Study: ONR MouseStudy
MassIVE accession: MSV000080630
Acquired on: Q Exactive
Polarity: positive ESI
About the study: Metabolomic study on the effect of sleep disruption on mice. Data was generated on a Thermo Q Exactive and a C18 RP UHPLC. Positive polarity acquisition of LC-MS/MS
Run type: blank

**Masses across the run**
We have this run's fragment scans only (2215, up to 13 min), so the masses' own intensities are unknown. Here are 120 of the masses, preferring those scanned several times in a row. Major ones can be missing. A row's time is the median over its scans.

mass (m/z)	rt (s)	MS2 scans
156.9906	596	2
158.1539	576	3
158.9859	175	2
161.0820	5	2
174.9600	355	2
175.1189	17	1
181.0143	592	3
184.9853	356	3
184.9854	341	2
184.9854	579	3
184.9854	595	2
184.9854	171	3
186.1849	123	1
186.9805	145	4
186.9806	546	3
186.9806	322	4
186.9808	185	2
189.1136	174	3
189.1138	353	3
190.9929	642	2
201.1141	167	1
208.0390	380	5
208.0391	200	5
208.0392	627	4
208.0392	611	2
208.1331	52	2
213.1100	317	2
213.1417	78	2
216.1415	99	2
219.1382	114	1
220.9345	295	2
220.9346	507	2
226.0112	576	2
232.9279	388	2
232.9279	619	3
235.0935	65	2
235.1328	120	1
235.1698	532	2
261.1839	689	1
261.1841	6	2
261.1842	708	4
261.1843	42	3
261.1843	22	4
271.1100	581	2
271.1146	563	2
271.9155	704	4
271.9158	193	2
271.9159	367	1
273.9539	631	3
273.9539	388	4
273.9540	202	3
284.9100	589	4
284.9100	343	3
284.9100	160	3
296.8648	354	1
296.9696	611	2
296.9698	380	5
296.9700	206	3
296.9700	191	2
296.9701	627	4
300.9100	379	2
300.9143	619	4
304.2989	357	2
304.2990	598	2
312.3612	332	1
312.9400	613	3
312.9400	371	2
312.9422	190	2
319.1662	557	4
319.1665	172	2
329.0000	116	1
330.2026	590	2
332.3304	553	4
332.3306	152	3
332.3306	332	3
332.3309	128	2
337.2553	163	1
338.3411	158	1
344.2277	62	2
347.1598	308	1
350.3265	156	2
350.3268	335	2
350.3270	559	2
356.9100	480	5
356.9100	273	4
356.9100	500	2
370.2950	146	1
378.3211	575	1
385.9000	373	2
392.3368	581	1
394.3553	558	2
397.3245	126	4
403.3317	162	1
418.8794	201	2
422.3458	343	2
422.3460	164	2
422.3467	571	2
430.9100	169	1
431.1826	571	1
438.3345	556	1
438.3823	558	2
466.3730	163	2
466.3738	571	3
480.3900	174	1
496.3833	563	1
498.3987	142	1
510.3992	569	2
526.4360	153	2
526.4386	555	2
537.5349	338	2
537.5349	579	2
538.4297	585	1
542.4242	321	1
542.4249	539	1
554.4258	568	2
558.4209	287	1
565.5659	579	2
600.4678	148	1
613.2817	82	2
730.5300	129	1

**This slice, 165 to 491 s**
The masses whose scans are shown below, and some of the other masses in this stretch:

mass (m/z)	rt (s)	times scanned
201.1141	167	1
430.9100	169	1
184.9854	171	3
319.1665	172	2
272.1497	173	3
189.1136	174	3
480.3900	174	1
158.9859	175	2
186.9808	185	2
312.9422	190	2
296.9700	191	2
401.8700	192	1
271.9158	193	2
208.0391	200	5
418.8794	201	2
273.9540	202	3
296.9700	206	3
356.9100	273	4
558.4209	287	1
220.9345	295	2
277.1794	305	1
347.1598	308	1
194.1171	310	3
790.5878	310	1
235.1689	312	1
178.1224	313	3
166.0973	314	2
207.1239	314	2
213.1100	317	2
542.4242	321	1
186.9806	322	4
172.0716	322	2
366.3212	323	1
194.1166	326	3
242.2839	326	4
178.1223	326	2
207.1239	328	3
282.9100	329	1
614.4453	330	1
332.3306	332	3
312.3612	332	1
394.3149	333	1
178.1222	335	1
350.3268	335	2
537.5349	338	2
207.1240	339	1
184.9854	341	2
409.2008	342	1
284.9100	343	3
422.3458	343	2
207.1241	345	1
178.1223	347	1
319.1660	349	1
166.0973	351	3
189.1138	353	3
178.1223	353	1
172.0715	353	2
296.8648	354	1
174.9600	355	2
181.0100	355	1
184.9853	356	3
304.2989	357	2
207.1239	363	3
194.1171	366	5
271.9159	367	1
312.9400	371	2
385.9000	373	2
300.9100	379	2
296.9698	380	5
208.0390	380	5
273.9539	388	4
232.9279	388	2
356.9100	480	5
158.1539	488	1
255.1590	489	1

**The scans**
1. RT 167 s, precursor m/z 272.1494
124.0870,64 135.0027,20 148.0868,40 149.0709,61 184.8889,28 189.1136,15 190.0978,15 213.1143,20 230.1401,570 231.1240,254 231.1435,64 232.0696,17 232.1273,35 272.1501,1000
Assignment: Tentative composition C14H18N5O+. This ion alone may not settle the call.
Fragment ions:
  272.1501: precursor
  231.1240: C12H15N4O+
  230.1401: C12H16N5+
  149.0709: C8H9N2O+
  148.0868: C8H10N3+
  124.0870: C6H10N3+

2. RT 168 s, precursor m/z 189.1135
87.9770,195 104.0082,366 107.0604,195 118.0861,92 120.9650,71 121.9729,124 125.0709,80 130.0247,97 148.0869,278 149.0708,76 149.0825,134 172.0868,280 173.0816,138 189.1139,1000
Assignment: Ion formula C10H13N4+; adduct and structure open. May be an in-source fragment.

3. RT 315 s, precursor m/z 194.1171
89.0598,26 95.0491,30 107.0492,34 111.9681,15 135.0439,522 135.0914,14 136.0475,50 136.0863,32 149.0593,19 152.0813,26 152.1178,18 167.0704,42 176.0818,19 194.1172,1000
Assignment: Ion formula C11H16NO2+; adduct and structure open.
Fragment ions:
  194.1172: precursor
  135.0439: C8H7O2+
  107.0492: C7H7O+
  95.0491: C6H7O+

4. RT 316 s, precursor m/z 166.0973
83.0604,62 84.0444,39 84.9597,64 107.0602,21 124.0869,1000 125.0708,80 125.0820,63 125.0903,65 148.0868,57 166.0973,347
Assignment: Ion formula C8H12N3O+; adduct and structure open.
Fragment ions:
  166.0973: precursor
  148.0868: C8H10N3+
  125.0708: C6H9N2O+
  124.0869: C6H10N3+
  83.0604: C4H7N2+

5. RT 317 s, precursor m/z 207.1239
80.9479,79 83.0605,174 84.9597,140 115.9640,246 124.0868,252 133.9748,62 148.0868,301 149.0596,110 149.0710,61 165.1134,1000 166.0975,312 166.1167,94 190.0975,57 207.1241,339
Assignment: Ion formula C10H15N4O+; adduct and structure open.
Fragment ions:
  207.1241: precursor
  190.0975: C10H12N3O+
  166.0975: C8H12N3O+
  165.1134: C8H13N4+
  149.0710: C8H9N2O+
  148.0868: C8H10N3+
  124.0868: C6H10N3+
  83.0605: C4H7N2+

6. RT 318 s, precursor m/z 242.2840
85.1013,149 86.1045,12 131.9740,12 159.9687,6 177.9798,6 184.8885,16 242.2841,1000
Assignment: Ion formula C16H36N+; adduct and structure open. Class: Organonitrogen compounds.
Fragment ions:
  242.2841: precursor
  85.1013: C6H13+

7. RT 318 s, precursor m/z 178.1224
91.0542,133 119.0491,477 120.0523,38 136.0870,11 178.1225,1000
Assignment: Ion formula C11H16NO+; adduct and structure open.
Fragment ions:
  178.1225: precursor
  119.0491: C8H7O+
  91.0542: C7H7+

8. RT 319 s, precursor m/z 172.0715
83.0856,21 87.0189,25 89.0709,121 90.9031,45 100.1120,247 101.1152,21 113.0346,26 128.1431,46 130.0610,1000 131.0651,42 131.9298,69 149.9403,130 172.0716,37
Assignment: Likely formula C6H9N3O3 ([M+H]+, ion C6H10N3O3+).
Fragment ions:
  172.0716: precursor
  130.0610: C4H8N3O2+
  89.0709: C3H9N2O+

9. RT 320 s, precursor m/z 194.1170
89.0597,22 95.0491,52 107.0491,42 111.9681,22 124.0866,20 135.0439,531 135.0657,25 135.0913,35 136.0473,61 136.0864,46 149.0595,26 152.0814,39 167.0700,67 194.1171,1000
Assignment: Ion formula C11H16NO2+; adduct and structure open.
Fragment ions:
  194.1171: precursor
  149.0595: C9H9O2+
  135.0439: C8H7O2+
  107.0491: C7H7O+
  95.0491: C6H7O+

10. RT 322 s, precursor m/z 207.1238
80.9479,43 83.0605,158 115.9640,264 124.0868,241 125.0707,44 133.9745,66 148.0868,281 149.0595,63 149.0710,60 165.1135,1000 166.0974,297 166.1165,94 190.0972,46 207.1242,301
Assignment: Ion formula C10H15N4O+; adduct and structure open.
Fragment ions:
  207.1242: precursor
  190.0972: C10H12N3O+
  166.0974: C8H12N3O+
  165.1135: C8H13N4+
  149.0710: C8H9N2O+
  148.0868: C8H10N3+
  125.0707: C6H9N2O+
  124.0868: C6H10N3+
  83.0605: C4H7N2+

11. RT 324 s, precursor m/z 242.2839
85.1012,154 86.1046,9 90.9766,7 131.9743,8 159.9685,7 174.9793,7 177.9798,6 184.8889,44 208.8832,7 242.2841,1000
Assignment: Ion formula C16H36N+; adduct and structure open.
Fragment ions:
  242.2841: precursor
  85.1012: C6H13+

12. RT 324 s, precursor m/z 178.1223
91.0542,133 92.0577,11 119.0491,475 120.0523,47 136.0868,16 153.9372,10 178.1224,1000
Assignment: Ion formula C11H16NO+; adduct and structure open.
Fragment ions:
  178.1224: precursor
  119.0491: C8H7O+
  91.0542: C7H7+

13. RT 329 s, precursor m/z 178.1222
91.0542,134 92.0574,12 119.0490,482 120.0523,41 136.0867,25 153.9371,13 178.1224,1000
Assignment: Ion formula C11H16NO+; adduct and structure open.
Fragment ions:
  178.1224: precursor
  119.0490: C8H7O+
  91.0542: C7H7+

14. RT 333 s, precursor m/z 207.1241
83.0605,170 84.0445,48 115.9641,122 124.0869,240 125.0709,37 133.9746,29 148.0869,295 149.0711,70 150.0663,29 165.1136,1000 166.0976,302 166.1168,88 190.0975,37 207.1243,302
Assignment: Ion formula C10H15N4O+; adduct and structure open.
Fragment ions:
  207.1243: precursor
  166.0976: C8H12N3O+
  165.1136: C8H13N4+
  149.0711: C8H9N2O+
  148.0869: C8H10N3+
  124.0869: C6H10N3+
  84.0445: C4H6NO+
  83.0605: C4H7N2+

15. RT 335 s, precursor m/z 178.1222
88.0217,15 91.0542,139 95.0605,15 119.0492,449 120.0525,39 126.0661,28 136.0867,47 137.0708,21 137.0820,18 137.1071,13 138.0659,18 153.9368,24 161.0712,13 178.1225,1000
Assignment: Ion formula C11H16NO+; adduct and structure open.
Fragment ions:
  178.1225: precursor
  119.0492: C8H7O+
  91.0542: C7H7+

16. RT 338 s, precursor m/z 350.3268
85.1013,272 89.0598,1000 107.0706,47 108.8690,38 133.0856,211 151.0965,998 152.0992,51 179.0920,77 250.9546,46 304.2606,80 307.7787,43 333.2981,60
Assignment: Likely formula C19H40O4 ([M+NH4]+, ion C19H44NO4+).
Fragment ions:
  151.0965: C6H15O4+
  107.0706: C4H11O3+
  85.1013: C6H13+

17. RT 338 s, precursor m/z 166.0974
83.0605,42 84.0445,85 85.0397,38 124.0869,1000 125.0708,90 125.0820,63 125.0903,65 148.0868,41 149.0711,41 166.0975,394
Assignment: Ion formula C8H12N3O+; adduct and structure open.
Fragment ions:
  166.0975: precursor
  149.0711: C8H9N2O+
  148.0868: C8H10N3+
  125.0708: C6H9N2O+
  124.0869: C6H10N3+
  84.0445: C4H6NO+
  83.0605: C4H7N2+

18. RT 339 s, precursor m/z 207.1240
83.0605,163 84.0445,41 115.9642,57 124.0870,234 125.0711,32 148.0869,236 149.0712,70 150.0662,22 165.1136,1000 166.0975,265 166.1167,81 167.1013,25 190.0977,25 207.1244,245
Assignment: Ion formula C10H15N4O+; adduct and structure open.
Fragment ions:
  207.1244: precursor
  166.0975: C8H12N3O+
  165.1136: C8H13N4+
  149.0712: C8H9N2O+
  148.0869: C8H10N3+
  124.0870: C6H10N3+
  84.0445: C4H6NO+
  83.0605: C4H7N2+

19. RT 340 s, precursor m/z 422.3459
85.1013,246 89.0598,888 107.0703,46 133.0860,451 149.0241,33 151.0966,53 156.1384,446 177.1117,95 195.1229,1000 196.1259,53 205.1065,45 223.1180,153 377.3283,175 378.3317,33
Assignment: Ion formula C22H48NO6+; adduct and structure open.
Fragment ions:
  223.1180: C9H19O6+
  205.1065: C9H17O5+
  195.1229: C8H19O5+
  156.1384: C9H18NO+
  151.0966: C6H15O4+
  107.0703: C4H11O3+
  85.1013: C6H13+

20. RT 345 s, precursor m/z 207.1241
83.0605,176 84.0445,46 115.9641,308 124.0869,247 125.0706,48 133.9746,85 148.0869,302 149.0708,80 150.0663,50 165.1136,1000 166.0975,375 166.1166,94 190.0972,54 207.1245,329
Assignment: Ion formula C10H15N4O+; adduct and structure open.
Fragment ions:
  207.1245: precursor
  190.0972: C10H12N3O+
  166.0975: C8H12N3O+
  165.1136: C8H13N4+
  150.0663: C7H8N3O+
  149.0708: C8H9N2O+
  148.0869: C8H10N3+
  125.0706: C6H9N2O+
  124.0869: C6H10N3+
  84.0445: C4H6NO+
  83.0605: C4H7N2+

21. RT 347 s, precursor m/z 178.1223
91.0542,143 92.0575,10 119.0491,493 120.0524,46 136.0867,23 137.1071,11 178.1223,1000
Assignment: Ion formula C11H16NO+; adduct and structure open.
Fragment ions:
  178.1223: precursor
  119.0491: C8H7O+
  91.0542: C7H7+

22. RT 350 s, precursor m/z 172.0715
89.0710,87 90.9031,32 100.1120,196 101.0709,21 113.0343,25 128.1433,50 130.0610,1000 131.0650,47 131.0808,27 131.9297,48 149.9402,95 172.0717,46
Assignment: Likely formula C6H9N3O3 ([M+H]+, ion C6H10N3O3+).
Fragment ions:
  172.0717: precursor
  130.0610: C4H8N3O2+
  89.0710: C3H9N2O+

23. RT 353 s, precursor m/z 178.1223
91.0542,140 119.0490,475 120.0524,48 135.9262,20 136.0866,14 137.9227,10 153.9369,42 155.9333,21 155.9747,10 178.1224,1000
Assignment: Ion formula C11H16NO+; adduct and structure open.
Fragment ions:
  178.1224: precursor
  119.0490: C8H7O+
  91.0542: C7H7+

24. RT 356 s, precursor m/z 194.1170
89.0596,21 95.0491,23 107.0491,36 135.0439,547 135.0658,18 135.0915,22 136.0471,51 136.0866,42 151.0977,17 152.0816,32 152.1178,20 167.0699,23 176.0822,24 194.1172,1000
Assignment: Ion formula C11H16NO2+; adduct and structure open.
Fragment ions:
  194.1172: precursor
  135.0439: C8H7O2+
  107.0491: C7H7O+
  95.0491: C6H7O+

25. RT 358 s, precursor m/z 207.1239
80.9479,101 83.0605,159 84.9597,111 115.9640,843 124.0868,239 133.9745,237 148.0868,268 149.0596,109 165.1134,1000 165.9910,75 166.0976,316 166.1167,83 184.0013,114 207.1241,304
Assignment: Ion formula C10H15N4O+; adduct and structure open.
Fragment ions:
  207.1241: precursor
  166.0976: C8H12N3O+
  165.1134: C8H13N4+
  148.0868: C8H10N3+
  124.0868: C6H10N3+
  83.0605: C4H7N2+

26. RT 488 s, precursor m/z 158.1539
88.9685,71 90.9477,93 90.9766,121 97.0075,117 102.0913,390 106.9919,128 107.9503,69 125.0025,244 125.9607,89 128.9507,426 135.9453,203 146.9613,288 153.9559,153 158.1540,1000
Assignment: Tentative composition C9H20NO+. Much of the strong signal is not assigned to this ion.

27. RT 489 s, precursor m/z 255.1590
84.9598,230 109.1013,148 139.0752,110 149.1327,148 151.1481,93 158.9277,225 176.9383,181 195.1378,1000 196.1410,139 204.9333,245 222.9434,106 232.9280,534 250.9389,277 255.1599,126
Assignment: Likely formula C14H22O4 ([M+H]+, ion C14H23O4+). Much of the strong signal is not assigned to this ion.

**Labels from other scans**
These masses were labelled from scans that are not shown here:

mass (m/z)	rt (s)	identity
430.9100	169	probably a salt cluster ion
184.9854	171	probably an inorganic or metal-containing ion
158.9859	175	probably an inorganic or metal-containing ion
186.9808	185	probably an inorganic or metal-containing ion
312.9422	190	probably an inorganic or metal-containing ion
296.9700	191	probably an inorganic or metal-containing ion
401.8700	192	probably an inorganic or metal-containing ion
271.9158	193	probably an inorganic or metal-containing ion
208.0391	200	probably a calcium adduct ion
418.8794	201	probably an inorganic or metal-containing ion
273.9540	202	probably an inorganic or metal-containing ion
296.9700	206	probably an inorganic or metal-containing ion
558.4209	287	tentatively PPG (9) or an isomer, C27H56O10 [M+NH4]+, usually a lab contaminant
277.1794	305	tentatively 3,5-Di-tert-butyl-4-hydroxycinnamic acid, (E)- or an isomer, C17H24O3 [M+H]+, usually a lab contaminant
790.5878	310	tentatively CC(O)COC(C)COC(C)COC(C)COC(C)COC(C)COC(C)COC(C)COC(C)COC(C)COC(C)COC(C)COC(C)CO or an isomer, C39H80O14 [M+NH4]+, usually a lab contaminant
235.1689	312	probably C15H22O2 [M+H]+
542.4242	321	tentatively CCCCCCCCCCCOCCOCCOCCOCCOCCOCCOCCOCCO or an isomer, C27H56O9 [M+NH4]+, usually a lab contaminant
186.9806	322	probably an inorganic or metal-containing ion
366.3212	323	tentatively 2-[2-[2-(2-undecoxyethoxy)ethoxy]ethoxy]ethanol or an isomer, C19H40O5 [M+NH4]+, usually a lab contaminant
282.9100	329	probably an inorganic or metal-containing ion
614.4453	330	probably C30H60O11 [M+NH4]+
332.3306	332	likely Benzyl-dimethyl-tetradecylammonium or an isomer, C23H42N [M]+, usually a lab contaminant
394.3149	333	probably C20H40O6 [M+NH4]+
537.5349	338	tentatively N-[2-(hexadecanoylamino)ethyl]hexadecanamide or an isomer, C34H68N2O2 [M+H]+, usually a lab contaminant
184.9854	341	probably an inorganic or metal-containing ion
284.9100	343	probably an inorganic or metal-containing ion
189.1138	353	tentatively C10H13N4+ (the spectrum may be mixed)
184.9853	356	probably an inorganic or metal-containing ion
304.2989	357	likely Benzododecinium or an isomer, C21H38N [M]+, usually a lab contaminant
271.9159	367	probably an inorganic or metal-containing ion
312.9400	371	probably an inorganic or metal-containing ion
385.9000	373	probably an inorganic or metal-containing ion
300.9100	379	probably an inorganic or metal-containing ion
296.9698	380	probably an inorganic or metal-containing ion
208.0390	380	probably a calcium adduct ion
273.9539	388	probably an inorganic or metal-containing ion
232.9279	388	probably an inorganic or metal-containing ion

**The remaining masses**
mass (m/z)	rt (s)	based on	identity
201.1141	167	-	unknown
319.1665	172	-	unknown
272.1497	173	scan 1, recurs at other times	tentatively C14H18N5O+ (perhaps background, or a peak's tail)
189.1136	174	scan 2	probably C10H13N4+
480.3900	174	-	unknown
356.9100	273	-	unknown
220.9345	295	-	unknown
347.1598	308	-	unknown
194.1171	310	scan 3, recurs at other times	C11H16NO2+ (perhaps background, or a peak's tail)
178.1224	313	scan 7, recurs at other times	C11H16NO+ (perhaps background, or a peak's tail)
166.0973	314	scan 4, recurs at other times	C8H12N3O+ (perhaps background, or a peak's tail)
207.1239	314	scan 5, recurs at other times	C10H15N4O+ (perhaps background, or a peak's tail)
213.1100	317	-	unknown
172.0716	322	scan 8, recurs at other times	probably C6H9N3O3 [M+H]+ (perhaps background, or a peak's tail)
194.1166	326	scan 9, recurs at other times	C11H16NO2+ (perhaps background, or a peak's tail)
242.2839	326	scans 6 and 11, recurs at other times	C16H36N+ (perhaps background, or a peak's tail)
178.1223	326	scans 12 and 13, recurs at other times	C11H16NO+ (perhaps background, or a peak's tail)
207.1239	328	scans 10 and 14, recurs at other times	C10H15N4O+ (perhaps background, or a peak's tail)
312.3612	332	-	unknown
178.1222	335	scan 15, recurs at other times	C11H16NO+ (perhaps background, or a peak's tail)
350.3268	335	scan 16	probably C19H40O4 [M+NH4]+
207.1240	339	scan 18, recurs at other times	C10H15N4O+ (perhaps background, or a peak's tail)
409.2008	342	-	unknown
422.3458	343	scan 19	C22H48NO6+, in a PEG-type series, so probably a contaminant
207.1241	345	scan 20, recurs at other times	C10H15N4O+ (perhaps background, or a peak's tail)
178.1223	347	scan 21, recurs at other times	C11H16NO+ (perhaps background, or a peak's tail)
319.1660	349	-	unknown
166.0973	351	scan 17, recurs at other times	C8H12N3O+ (perhaps background, or a peak's tail)
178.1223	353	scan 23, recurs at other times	C11H16NO+ (perhaps background, or a peak's tail)
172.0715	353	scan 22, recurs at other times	probably C6H9N3O3 [M+H]+ (perhaps background, or a peak's tail)
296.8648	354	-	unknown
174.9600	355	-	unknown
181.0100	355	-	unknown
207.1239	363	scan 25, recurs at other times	C10H15N4O+ (perhaps background, or a peak's tail)
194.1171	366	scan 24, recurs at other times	C11H16NO2+ (perhaps background, or a peak's tail)
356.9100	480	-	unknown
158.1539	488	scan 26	tentatively C9H20NO+ (the spectrum may be mixed)
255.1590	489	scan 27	probably C14H22O4 [M+H]+ (the spectrum may be mixed)